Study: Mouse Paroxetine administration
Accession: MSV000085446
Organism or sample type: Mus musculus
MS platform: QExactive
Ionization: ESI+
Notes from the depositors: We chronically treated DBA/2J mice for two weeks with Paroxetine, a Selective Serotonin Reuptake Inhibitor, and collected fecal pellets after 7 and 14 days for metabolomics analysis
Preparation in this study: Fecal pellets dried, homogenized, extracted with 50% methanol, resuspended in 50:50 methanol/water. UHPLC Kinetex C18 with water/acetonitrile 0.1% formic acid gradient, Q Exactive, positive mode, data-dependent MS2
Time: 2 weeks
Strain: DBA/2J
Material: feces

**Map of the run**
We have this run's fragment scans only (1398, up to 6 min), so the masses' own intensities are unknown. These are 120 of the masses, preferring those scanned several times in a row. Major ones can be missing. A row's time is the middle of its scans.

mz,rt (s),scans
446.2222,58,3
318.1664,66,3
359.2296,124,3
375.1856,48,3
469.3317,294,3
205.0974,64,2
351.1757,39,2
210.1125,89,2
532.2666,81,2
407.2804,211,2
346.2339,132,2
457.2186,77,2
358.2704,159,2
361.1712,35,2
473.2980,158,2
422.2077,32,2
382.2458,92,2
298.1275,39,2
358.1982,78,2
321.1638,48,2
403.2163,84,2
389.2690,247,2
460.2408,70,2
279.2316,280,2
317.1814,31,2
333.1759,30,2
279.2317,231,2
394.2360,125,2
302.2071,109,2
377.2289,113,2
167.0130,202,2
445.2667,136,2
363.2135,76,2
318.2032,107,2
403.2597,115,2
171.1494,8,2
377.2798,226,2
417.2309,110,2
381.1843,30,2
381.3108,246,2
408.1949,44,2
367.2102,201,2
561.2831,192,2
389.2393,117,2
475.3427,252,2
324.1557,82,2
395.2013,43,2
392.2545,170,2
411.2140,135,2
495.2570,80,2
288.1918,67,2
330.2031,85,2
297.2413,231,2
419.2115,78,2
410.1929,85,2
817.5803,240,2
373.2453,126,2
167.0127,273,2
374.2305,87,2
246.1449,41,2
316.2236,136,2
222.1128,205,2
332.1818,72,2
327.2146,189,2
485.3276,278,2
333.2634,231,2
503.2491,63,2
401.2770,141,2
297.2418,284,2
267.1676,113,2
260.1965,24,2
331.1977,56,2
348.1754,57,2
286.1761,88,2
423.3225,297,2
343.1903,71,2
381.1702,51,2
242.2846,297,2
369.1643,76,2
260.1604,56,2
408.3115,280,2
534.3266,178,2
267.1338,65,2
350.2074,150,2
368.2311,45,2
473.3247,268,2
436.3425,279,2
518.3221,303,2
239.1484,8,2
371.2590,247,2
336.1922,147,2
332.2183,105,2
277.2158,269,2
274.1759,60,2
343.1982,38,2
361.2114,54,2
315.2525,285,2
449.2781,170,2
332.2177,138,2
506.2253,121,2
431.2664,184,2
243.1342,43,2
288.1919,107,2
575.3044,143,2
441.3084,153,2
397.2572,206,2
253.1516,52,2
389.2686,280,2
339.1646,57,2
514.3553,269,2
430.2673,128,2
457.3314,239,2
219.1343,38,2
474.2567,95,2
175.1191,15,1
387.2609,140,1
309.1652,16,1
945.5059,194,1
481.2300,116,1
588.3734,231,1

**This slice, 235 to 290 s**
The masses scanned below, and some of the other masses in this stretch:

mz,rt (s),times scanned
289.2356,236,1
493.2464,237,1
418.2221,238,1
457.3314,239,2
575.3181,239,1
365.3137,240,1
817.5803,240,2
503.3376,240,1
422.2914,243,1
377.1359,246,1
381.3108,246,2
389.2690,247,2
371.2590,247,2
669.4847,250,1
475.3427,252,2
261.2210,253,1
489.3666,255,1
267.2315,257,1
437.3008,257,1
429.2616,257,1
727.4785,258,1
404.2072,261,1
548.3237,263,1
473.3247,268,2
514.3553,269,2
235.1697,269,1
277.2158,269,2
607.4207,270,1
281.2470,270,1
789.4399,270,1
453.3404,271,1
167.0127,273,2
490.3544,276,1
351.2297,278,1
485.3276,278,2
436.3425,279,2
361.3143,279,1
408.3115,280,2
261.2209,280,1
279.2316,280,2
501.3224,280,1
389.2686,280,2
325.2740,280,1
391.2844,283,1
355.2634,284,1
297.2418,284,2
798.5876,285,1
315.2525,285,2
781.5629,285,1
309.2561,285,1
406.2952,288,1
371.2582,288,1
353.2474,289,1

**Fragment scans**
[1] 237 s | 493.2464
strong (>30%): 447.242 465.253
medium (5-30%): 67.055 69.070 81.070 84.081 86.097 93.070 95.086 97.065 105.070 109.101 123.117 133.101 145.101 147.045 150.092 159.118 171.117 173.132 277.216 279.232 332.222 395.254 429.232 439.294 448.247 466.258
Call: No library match. Candidate ion formulas, none certain: C32H33N2O3+, score 0.10. Neutral losses: CO to 465.253, CH2O2 to 447.242, CH2O2 + H2O to 429.232. Low-mass fragments fit 173.132 C13H17+, 171.117 C13H15+, 159.118 C12H15+, 145.101 C11H13+, 133.101 C10H13+, 123.117 C9H15+, 109.101 C8H13+, 105.070 C8H9+, 95.086 C7H11+, 93.070 C7H9+, 86.097 C5H12N+, 84.081 C5H10N+, 81.070 C6H9+, 69.070 C5H9+, 67.055 C5H7+.

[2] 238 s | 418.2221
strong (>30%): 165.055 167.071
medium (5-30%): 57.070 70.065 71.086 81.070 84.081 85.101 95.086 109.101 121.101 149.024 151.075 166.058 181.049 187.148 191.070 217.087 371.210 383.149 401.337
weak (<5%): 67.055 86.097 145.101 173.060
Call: Tentative composition C23H32NO6+. Estimated probability 0.89.
Peak formulas, by exact mass: 57.070 = C4H9+ | 67.055 = C5H7+ | 70.065 = C4H8N+ | 71.086 = C5H11+ | 81.070 = C6H9+ | 84.081 = C5H10N+ | 85.101 = C6H13+ | 86.097 = C5H12N+ | 95.086 = C7H11+ | 109.101 = C8H13+ | 121.101 = C9H13+ | 145.101 = C11H13+ | 149.024 = C8H5O3+ | 151.075 = C9H11O2+ | 165.055 = C9H9O3+ | 167.071 = C9H11O3+ | 173.060 = C11H9O2+ | 181.049 = C9H9O4+ | 187.148 = C14H19+ | 191.070 = C11H11O3+ | 217.087 = C13H13O3+

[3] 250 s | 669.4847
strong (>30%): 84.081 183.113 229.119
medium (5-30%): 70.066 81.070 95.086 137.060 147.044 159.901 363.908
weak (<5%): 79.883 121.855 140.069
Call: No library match. Candidate ion formulas, none certain: C40H65N2O6+, score 0.11. Low-mass fragments fit 95.086 C7H11+, 84.081 C5H10N+, 81.070 C6H9+, 70.066 C4H8N+.

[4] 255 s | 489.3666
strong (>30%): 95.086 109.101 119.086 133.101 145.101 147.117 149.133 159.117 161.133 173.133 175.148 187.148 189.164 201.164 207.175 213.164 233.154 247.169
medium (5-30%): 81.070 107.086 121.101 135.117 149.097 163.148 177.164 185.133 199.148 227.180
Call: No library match. Candidate ion formulas, none certain: C29H49N2O4+, score 0.15. Low-mass fragments fit 173.133 C13H17+, 163.148 C12H19+, 161.133 C12H17+, 159.117 C12H15+, 149.133 C11H17+, 147.117 C11H15+, 145.101 C11H13+, 135.117 C10H15+, 133.101 C10H13+, 121.101 C9H13+, 119.086 C9H11+, 109.101 C8H13+, 107.086 C8H11+, 95.086 C7H11+, 81.070 C6H9+.

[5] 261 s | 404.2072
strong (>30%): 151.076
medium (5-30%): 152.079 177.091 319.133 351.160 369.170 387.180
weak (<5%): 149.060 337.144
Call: Tentatively Arctigenin methyl ether, COc1ccc(CC2COC(=O)C2Cc2ccc(OC)c(OC)c2)cc1OC (C22H26O6, [M+NH4]+). Estimated probability 0.64. Class: Furanoid lignans.
Candidates for C22H26O6 [M+NH4]+, with the chance of each: Arctigenin methyl ether, COc1ccc(CC2COC(=O)C2Cc2ccc(OC)c(OC)c2)cc1OC 0.64 | CCOc1cc(CC2C(=O)OCC2Cc2ccc(OC)c(OC)c2)ccc1O 0.05 | not listed 0.31
Peak formulas, by exact mass: 149.060 = C9H9O2+ | 151.076 = C9H11O2+ | 177.091 = C11H13O2+ | 319.133 = C21H19O3+ | 337.144 = C21H21O4+ | 351.160 = C22H23O4+ loss of 2 H2O + NH3 | 369.170 = C22H25O5+ loss of H2O + NH3 | 387.180 = C22H27O6+ loss of NH3

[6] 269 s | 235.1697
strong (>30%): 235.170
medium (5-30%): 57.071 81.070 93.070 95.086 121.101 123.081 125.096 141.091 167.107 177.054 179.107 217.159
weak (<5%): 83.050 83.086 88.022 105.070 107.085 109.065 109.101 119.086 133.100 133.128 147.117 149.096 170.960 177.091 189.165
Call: Likely formula C15H22O2 ([M+H]+, ion C15H23O2+). Estimated probability 0.82.
Peak formulas, by exact mass: 57.071 = C4H9+ | 81.070 = C6H9+ | 83.050 = C5H7O+ | 83.086 = C6H11+ | 93.070 = C7H9+ | 95.086 = C7H11+ | 105.070 = C8H9+ | 107.085 = C8H11+ | 109.065 = C7H9O+ | 109.101 = C8H13+ | 119.086 = C9H11+ | 121.101 = C9H13+ | 123.081 = C8H11O+ | 125.096 = C8H13O+ | 133.100 = C10H13+ | 141.091 = C8H13O2+ loss of C7H10 | 147.117 = C11H15+ loss of C4H8O2 | 149.096 = C10H13O+ loss of C5H10O | 167.107 = C10H15O2+ loss of C5H8 | 177.091 = C11H13O2+ loss of C4H10 | 179.107 = C11H15O2+ loss of C4H8 | 189.165 = C14H21+ loss of CH2O2 | 217.159 = C15H21O+ loss of H2O | 235.170 = C15H23O2+ precursor

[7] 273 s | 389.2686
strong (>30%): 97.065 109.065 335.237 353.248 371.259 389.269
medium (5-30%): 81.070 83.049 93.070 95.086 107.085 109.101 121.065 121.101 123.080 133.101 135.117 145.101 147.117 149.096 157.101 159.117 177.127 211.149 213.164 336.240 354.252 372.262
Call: [M+H]+ of C24H36O4; a weak lead is 12beta-Hydroxy-3-oxochol-4-en-24-oic Acid, CC(CCC(=O)O)C1CCC2C3CCC4=CC(=O)CCC4(C)C3CC(O)C12C or something close to it. Estimated probability 0.51. Class: Steroids and steroid derivatives.
Candidates for C24H36O4 [M+H]+, with the chance of each: 12beta-Hydroxy-3-oxochol-4-en-24-oic Acid, CC(CCC(=O)O)C1CCC2C3CCC4=CC(=O)CCC4(C)C3CC(O)C12C 0.34 | 7alpha-hydroxy-3-oxochol-4-en-24-oate, CC(CCC(=O)O)C1CCC2C3C(O)CC4=CC(=O)CCC4(C)C3CCC12C 0.09 | CC(CCC(=O)O)C1CCC2C3CCC4=CC(=O)CCC4(C)C3(O)CCC12C 0.06 | 6beta-Hydroxy-3-oxochol-4-en-24-oic Acid, CC(CCC(=O)O)C1CCC2C3CC(O)C4=CC(=O)CCC4(C)C3CCC12C 0.06 | not listed 0.45
Peak formulas, by exact mass: 81.070 = C6H9+ | 83.049 = C5H7O+ | 93.070 = C7H9+ | 95.086 = C7H11+ | 97.065 = C6H9O+ | 107.085 = C8H11+ | 109.065 = C7H9O+ | 109.101 = C8H13+ | 121.065 = C8H9O+ | 121.101 = C9H13+ | 123.080 = C8H11O+ | 133.101 = C10H13+ | 135.117 = C10H15+ | 145.101 = C11H13+ | 147.117 = C11H15+ | 149.096 = C10H13O+ | 157.101 = C12H13+ | 159.117 = C12H15+ | 177.127 = C12H17O+ | 211.149 = C16H19+ | 213.164 = C16H21+ | 335.237 = C24H31O+ loss of 3 H2O | 353.248 = C24H33O2+ loss of 2 H2O | 371.259 = C24H35O3+ loss of H2O | 389.269 = C24H37O4+ precursor

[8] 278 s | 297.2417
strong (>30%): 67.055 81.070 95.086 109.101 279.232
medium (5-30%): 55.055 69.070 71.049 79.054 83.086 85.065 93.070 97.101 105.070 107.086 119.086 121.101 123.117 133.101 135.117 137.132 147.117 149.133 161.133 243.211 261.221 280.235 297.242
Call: The ion is C18H33O3+. Estimated probability 1.00.
Peak formulas, by exact mass: 55.055 = C4H7+ | 67.055 = C5H7+ | 69.070 = C5H9+ | 71.049 = C4H7O+ | 79.054 = C6H7+ | 81.070 = C6H9+ | 83.086 = C6H11+ | 85.065 = C5H9O+ | 93.070 = C7H9+ | 95.086 = C7H11+ | 97.101 = C7H13+ | 105.070 = C8H9+ | 107.086 = C8H11+ | 109.101 = C8H13+ | 119.086 = C9H11+ | 121.101 = C9H13+ | 123.117 = C9H15+ | 133.101 = C10H13+ | 135.117 = C10H15+ | 137.132 = C10H17+ | 147.117 = C11H15+ | 149.133 = C11H17+ | 161.133 = C12H17+ | 243.211 = C18H27+ loss of 3 H2O | 261.221 = C18H29O+ loss of 2 H2O | 279.232 = C18H31O2+ loss of H2O | 297.242 = C18H33O3+ precursor

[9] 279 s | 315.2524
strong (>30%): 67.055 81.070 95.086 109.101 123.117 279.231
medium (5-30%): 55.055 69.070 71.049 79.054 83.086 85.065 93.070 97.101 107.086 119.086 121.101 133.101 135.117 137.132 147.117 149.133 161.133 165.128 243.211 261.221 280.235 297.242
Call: Likely formula C18H34O4 ([M+H]+, ion C18H35O4+). Estimated probability 0.80.
Candidates for C18H34O4 [M+H]+, with the chance of each: 18-hydroxy-(9,10)-epoxy-octadecanoate, O=C(O)CCCCCCCC1OC1CCCCCCCCO 0.10 | not listed 0.90
Peak formulas, by exact mass: 55.055 = C4H7+ | 67.055 = C5H7+ | 69.070 = C5H9+ | 71.049 = C4H7O+ | 79.054 = C6H7+ | 81.070 = C6H9+ | 83.086 = C6H11+ | 85.065 = C5H9O+ | 93.070 = C7H9+ | 95.086 = C7H11+ | 97.101 = C7H13+ | 107.086 = C8H11+ | 109.101 = C8H13+ | 119.086 = C9H11+ | 121.101 = C9H13+ | 123.117 = C9H15+ | 133.101 = C10H13+ | 135.117 = C10H15+ | 137.132 = C10H17+ | 147.117 = C11H15+ | 149.133 = C11H17+ | 161.133 = C12H17+ | 165.128 = C11H17O+ | 243.211 = C18H27+ | 261.221 = C18H29O+ loss of 3 H2O | 279.231 = C18H31O2+ loss of 2 H2O | 297.242 = C18H33O3+ loss of H2O

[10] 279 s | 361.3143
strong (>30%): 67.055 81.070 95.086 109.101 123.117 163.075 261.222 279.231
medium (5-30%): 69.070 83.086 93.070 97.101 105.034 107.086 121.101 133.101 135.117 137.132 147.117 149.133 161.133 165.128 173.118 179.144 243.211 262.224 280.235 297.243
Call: Likely formula C20H38O4 ([M+NH4]+, ion C20H42NO4+). What was isolated is the M+1 isotope of that ion. Estimated probability 0.70.

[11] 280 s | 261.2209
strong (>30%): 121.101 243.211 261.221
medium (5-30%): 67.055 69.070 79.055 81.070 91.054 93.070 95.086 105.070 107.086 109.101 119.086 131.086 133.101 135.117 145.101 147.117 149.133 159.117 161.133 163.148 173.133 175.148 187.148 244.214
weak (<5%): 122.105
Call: The ion is C18H29O+. Estimated probability 1.00. Class: Fatty Acyls.
Peak formulas, by exact mass: 67.055 = C5H7+ | 69.070 = C5H9+ | 79.055 = C6H7+ | 81.070 = C6H9+ | 91.054 = C7H7+ | 93.070 = C7H9+ | 95.086 = C7H11+ | 105.070 = C8H9+ | 107.086 = C8H11+ | 109.101 = C8H13+ | 119.086 = C9H11+ | 121.101 = C9H13+ | 131.086 = C10H11+ | 133.101 = C10H13+ | 135.117 = C10H15+ | 145.101 = C11H13+ | 147.117 = C11H15+ | 149.133 = C11H17+ | 159.117 = C12H15+ | 161.133 = C12H17+ | 163.148 = C12H19+ loss of C6H10O | 173.133 = C13H17+ loss of C5H12O | 175.148 = C13H19+ loss of C5H10O | 187.148 = C14H19+ loss of C4H10O | 243.211 = C18H27+ loss of H2O | 261.221 = C18H29O+ precursor

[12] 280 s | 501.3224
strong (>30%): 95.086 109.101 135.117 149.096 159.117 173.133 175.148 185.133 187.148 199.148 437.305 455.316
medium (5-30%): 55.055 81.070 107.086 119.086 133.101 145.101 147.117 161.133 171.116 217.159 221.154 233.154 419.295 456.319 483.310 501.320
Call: Likely formula C30H44O6 ([M+H]+, ion C30H45O6+). Estimated probability 0.97.
Candidates for C30H44O6 [M+H]+, with the chance of each: Diospyric acid a, C=C1CCC2(C(=O)O)CCC3(C)C(=CCC4C5(C)CCC(O)C(C)(C(=O)O)C5CCC43C)C2C1(C)O 0.08 | CC1=C(C)C2C3=CCC4C5(C)CC(O)C(O)C(C)(C(=O)O)C5CCC4(C)C3(C)CCC2C(C(=O)O)C1 0.04 | CC1CC(=O)C2(C)CCC3(C)C(=C(O)C(=O)C4C5(C)CCC(O)C(C)(C(=O)O)C5CCC43C)C2C1C 0.04 | CC1(C)C=C2C3=CCC4C5(C)CC(O)C(O)C(C)(C(=O)O)C5CCC4(C)C3(C)CCC2(C(=O)O)CC1 0.03 | not listed 0.81
Peak formulas, by exact mass: 55.055 = C4H7+ | 81.070 = C6H9+ | 95.086 = C7H11+ | 107.086 = C8H11+ | 109.101 = C8H13+ | 119.086 = C9H11+ | 133.101 = C10H13+ | 135.117 = C10H15+ | 145.101 = C11H13+ | 147.117 = C11H15+ | 149.096 = C10H13O+ | 159.117 = C12H15+ | 161.133 = C12H17+ | 171.116 = C13H15+ | 173.133 = C13H17+ | 175.148 = C13H19+ | 185.133 = C14H17+ | 187.148 = C14H19+ | 199.148 = C15H19+ | 217.159 = C15H21O+ | 221.154 = C14H21O2+ | 233.154 = C15H21O2+ | 419.295 = C29H39O2+ | 437.305 = C29H41O3+ loss of CH2O2 + H2O | 455.316 = C29H43O4+ loss of CH2O2 | 483.310 = C30H43O5+ loss of H2O | 501.320 = C30H45O6+ precursor

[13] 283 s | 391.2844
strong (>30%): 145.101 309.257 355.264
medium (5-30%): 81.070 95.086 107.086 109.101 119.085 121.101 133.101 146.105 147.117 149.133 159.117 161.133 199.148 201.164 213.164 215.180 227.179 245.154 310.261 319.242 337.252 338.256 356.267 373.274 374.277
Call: [M+H]+, C24H38O4, O=C1CC2C(CCC3CC(O)CCC32C)C2CCC(C(C)CCC(=O)O)C12C, 12-Ketolithocholic acid [level 2].
Peak formulas, by exact mass: 81.070 = C6H9+ | 95.086 = C7H11+ | 107.086 = C8H11+ | 109.101 = C8H13+ | 119.085 = C9H11+ | 121.101 = C9H13+ | 133.101 = C10H13+ | 145.101 = C11H13+ | 147.117 = C11H15+ | 149.133 = C11H17+ | 159.117 = C12H15+ | 161.133 = C12H17+ | 199.148 = C15H19+ | 201.164 = C15H21+ | 213.164 = C16H21+ | 215.180 = C16H23+ | 227.179 = C17H23+ | 245.154 = C16H21O2+ | 309.257 = C23H33+ | 319.242 = C24H31+ | 337.252 = C24H33O+ loss of 3 H2O | 355.264 = C24H35O2+ loss of 2 H2O | 373.274 = C24H37O3+ loss of H2O

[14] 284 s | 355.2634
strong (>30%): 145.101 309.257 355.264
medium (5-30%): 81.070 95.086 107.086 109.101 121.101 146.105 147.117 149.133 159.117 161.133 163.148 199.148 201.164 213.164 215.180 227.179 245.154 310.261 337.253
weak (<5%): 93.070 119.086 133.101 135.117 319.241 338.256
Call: The ion is C24H35O2+. Estimated probability 1.00. Class: Steroids and steroid derivatives. Possibly formed in the source.
Peak formulas, by exact mass: 81.070 = C6H9+ | 93.070 = C7H9+ | 95.086 = C7H11+ | 107.086 = C8H11+ | 109.101 = C8H13+ | 119.086 = C9H11+ | 121.101 = C9H13+ | 133.101 = C10H13+ | 135.117 = C10H15+ | 145.101 = C11H13+ | 147.117 = C11H15+ | 149.133 = C11H17+ | 159.117 = C12H15+ | 161.133 = C12H17+ | 163.148 = C12H19+ | 199.148 = C15H19+ | 201.164 = C15H21+ | 213.164 = C16H21+ | 215.180 = C16H23+ | 227.179 = C17H23+ | 245.154 = C16H21O2+ | 309.257 = C23H33+ loss of CH2O2 | 319.241 = C24H31+ loss of 2 H2O | 337.253 = C24H33O+ loss of H2O | 355.264 = C24H35O2+ precursor

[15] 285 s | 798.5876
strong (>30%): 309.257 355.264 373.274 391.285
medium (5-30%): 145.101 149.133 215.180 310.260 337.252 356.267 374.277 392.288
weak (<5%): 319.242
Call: Likely 12-Ketolithocholic acid, CC(CCC(=O)O)C1CCC2C3CCC4CC(O)CCC4(C)C3CC(=O)C12C or a close isomer (C24H38O4, [2M+NH4]+). This ion alone may not settle the call. Estimated probability 0.75.
Peak formulas, by exact mass: 145.101 = C11H13+ | 149.133 = C11H17+ | 215.180 = C16H23+ | 309.257 = C23H33+ | 319.242 = C24H31+ | 337.252 = C24H33O+ | 355.264 = C24H35O2+ | 373.274 = C24H37O3+ | 391.285 = C24H39O4+

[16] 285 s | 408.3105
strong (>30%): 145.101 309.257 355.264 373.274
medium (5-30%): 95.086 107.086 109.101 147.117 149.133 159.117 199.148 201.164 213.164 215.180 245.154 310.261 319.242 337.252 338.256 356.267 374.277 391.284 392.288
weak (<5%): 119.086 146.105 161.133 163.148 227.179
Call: Comes out with scan 15, and the two masses fit one molecule, C24H38O4, as [2M+NH4]+ there and [M+NH4]+ here. Level 3: C24H38O4 | [M+NH4]+ | 12-Ketolithocholic acid or isomer | CC(CCC(=O)O)C1CCC2C3CCC4CC(O)CCC4(C)C3CC(=O)C12C.
Peak formulas, by exact mass: 95.086 = C7H11+ | 107.086 = C8H11+ | 109.101 = C8H13+ | 119.086 = C9H11+ | 145.101 = C11H13+ | 147.117 = C11H15+ | 149.133 = C11H17+ | 159.117 = C12H15+ | 161.133 = C12H17+ | 163.148 = C12H19+ | 199.148 = C15H19+ | 201.164 = C15H21+ | 213.164 = C16H21+ | 215.180 = C16H23+ | 309.257 = C23H33+ | 337.252 = C24H33O+ | 355.264 = C24H35O2+ loss of 2 H2O + NH3 | 373.274 = C24H37O3+ loss of H2O + NH3 | 391.284 = C24H39O4+ loss of NH3

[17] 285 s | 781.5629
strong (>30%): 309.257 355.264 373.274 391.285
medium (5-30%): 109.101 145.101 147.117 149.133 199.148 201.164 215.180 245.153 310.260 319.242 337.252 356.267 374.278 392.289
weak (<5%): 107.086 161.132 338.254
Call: Elutes with scan 15, and together they fit one molecule, C24H38O4, as [2M+NH4]+ there and [2M+H]+ here. That would make the ion C48H77O8+.
Peak formulas, by exact mass: 107.086 = C8H11+ | 109.101 = C8H13+ | 145.101 = C11H13+ | 147.117 = C11H15+ | 149.133 = C11H17+ | 161.132 = C12H17+ | 199.148 = C15H19+ | 201.164 = C15H21+ | 215.180 = C16H23+ | 245.153 = C16H21O2+ | 309.257 = C23H33+ | 319.242 = C24H31+ | 337.252 = C24H33O+ | 355.264 = C24H35O2+ | 373.274 = C24H37O3+ | 391.285 = C24H39O4+

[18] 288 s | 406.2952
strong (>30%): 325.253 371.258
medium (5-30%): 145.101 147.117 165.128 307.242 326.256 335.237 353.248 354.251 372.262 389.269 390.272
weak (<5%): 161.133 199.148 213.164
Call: Likely formula C24H36O4 ([M+NH4]+, ion C24H40NO4+). Estimated probability 0.98. Class: Steroids and steroid derivatives.
Candidates for C24H36O4 [M+NH4]+, with the chance of each: 3,12-Diketocholanic acid, CC(CCC(=O)O)C1CCC2C3CCC4CC(=O)CCC4(C)C3CC(=O)C12C 0.45 | 3,7-Diketocholanic acid, CC(CCC(=O)O)C1CCC2C3C(=O)CC4CC(=O)CCC4(C)C3CCC12C 0.07 | not listed 0.48
Peak formulas, by exact mass: 145.101 = C11H13+ | 147.117 = C11H15+ | 161.133 = C12H17+ | 165.128 = C11H17O+ | 199.148 = C15H19+ | 213.164 = C16H21+ | 307.242 = C23H31+ | 325.253 = C23H33O+ | 335.237 = C24H31O+ | 353.248 = C24H33O2+ loss of 2 H2O + NH3 | 371.258 = C24H35O3+ loss of H2O + NH3 | 389.269 = C24H37O4+ loss of NH3

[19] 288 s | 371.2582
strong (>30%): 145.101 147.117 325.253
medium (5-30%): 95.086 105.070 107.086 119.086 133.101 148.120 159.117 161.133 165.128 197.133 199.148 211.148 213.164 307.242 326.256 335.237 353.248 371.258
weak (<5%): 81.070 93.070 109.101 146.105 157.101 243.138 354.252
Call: Appears at about the same time as scan 18, and together they fit one molecule, C24H36O4, as [M+NH4]+ there and [M+H-H2O]+ here. The ion is then C24H35O3+.
Peak formulas, by exact mass: 81.070 = C6H9+ | 93.070 = C7H9+ | 95.086 = C7H11+ | 105.070 = C8H9+ | 107.086 = C8H11+ | 109.101 = C8H13+ | 119.086 = C9H11+ | 133.101 = C10H13+ | 145.101 = C11H13+ | 147.117 = C11H15+ | 157.101 = C12H13+ | 159.117 = C12H15+ | 161.133 = C12H17+ | 165.128 = C11H17O+ | 197.133 = C15H17+ | 199.148 = C15H19+ | 211.148 = C16H19+ | 213.164 = C16H21+ | 243.138 = C16H19O2+ | 307.242 = C23H31+ loss of CH2O2 + H2O | 325.253 = C23H33O+ loss of CH2O2 | 335.237 = C24H31O+ loss of 2 H2O | 353.248 = C24H33O2+ loss of H2O | 371.258 = C24H35O3+ precursor

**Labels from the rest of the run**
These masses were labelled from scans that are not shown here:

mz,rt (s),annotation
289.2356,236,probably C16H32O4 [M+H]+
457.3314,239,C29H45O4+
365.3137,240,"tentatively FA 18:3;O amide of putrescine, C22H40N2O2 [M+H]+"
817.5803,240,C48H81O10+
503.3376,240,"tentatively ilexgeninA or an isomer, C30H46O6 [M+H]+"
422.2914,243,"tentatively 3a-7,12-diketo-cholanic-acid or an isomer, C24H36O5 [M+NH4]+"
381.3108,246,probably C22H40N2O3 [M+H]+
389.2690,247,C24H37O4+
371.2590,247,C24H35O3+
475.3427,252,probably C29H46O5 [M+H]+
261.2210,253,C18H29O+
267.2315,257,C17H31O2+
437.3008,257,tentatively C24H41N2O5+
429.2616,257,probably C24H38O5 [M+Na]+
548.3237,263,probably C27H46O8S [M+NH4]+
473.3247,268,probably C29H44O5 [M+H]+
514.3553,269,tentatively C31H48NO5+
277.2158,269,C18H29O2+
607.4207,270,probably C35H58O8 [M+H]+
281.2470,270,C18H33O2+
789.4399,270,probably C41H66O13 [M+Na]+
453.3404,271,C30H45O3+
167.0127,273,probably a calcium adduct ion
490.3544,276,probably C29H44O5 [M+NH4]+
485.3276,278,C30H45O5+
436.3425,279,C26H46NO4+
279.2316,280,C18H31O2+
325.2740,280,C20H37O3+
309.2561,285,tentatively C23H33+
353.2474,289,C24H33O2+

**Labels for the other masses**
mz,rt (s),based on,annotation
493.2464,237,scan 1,unknown
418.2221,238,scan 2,tentatively C23H32NO6+
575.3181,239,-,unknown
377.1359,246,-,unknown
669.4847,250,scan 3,unknown
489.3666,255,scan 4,unknown
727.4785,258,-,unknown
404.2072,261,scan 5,"tentatively Arctigenin methyl ether, C22H26O6 [M+NH4]+"
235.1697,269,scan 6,probably C15H22O2 [M+H]+
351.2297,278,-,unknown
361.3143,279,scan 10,perhaps an isotope peak of C20H42NO4+
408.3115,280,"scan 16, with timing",probably [M+NH4]+ of the molecule that gives 798.5876 (likely 12-Ketolithocholic acid or an isomer)
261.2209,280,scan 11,C18H29O+
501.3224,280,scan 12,probably C30H44O6 [M+H]+
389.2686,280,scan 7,"tentatively 12beta-Hydroxy-3-oxochol-4-en-24-oic Acid or an isomer, C24H36O4 [M+H]+"
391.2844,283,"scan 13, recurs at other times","putatively 12-Ketolithocholic acid, C24H38O4 [M+H]+ (perhaps background, or a peak's tail)"
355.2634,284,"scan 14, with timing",probably [M+H-2H2O]+ of the molecule that gives 798.5876 (likely 12-Ketolithocholic acid or an isomer)
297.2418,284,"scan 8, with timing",probably [M+H-H2O]+ of the molecule that gives 315.2525 (C18H34O4)
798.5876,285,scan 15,"likely 12-Ketolithocholic acid or an isomer, C24H38O4 [2M+NH4]+"
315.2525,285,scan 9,probably C18H34O4 [M+H]+
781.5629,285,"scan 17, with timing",probably [2M+H]+ of the molecule that gives 798.5876 (likely 12-Ketolithocholic acid or an isomer)
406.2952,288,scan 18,probably C24H36O4 [M+NH4]+
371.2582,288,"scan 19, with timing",probably [M+H-H2O]+ of the molecule that gives 406.2952 (C24H36O4)

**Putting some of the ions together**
- At 285 s, 4 masses probably come from one molecule, likely 12-Ketolithocholic acid or an isomer (C24H38O4): 798.5876 [2M+NH4]+, 408.3115 [M+NH4]+, 355.2634 [M+H-2H2O]+ and 781.5629 [2M+H]+.
- At 285 s, 2 masses probably come from one molecule, C18H34O4: 315.2525 [M+H]+ and 297.2418 [M+H-H2O]+.
- At 288 s, 2 masses probably come from one molecule, C24H36O4: 406.2952 [M+NH4]+ and 371.2582 [M+H-H2O]+.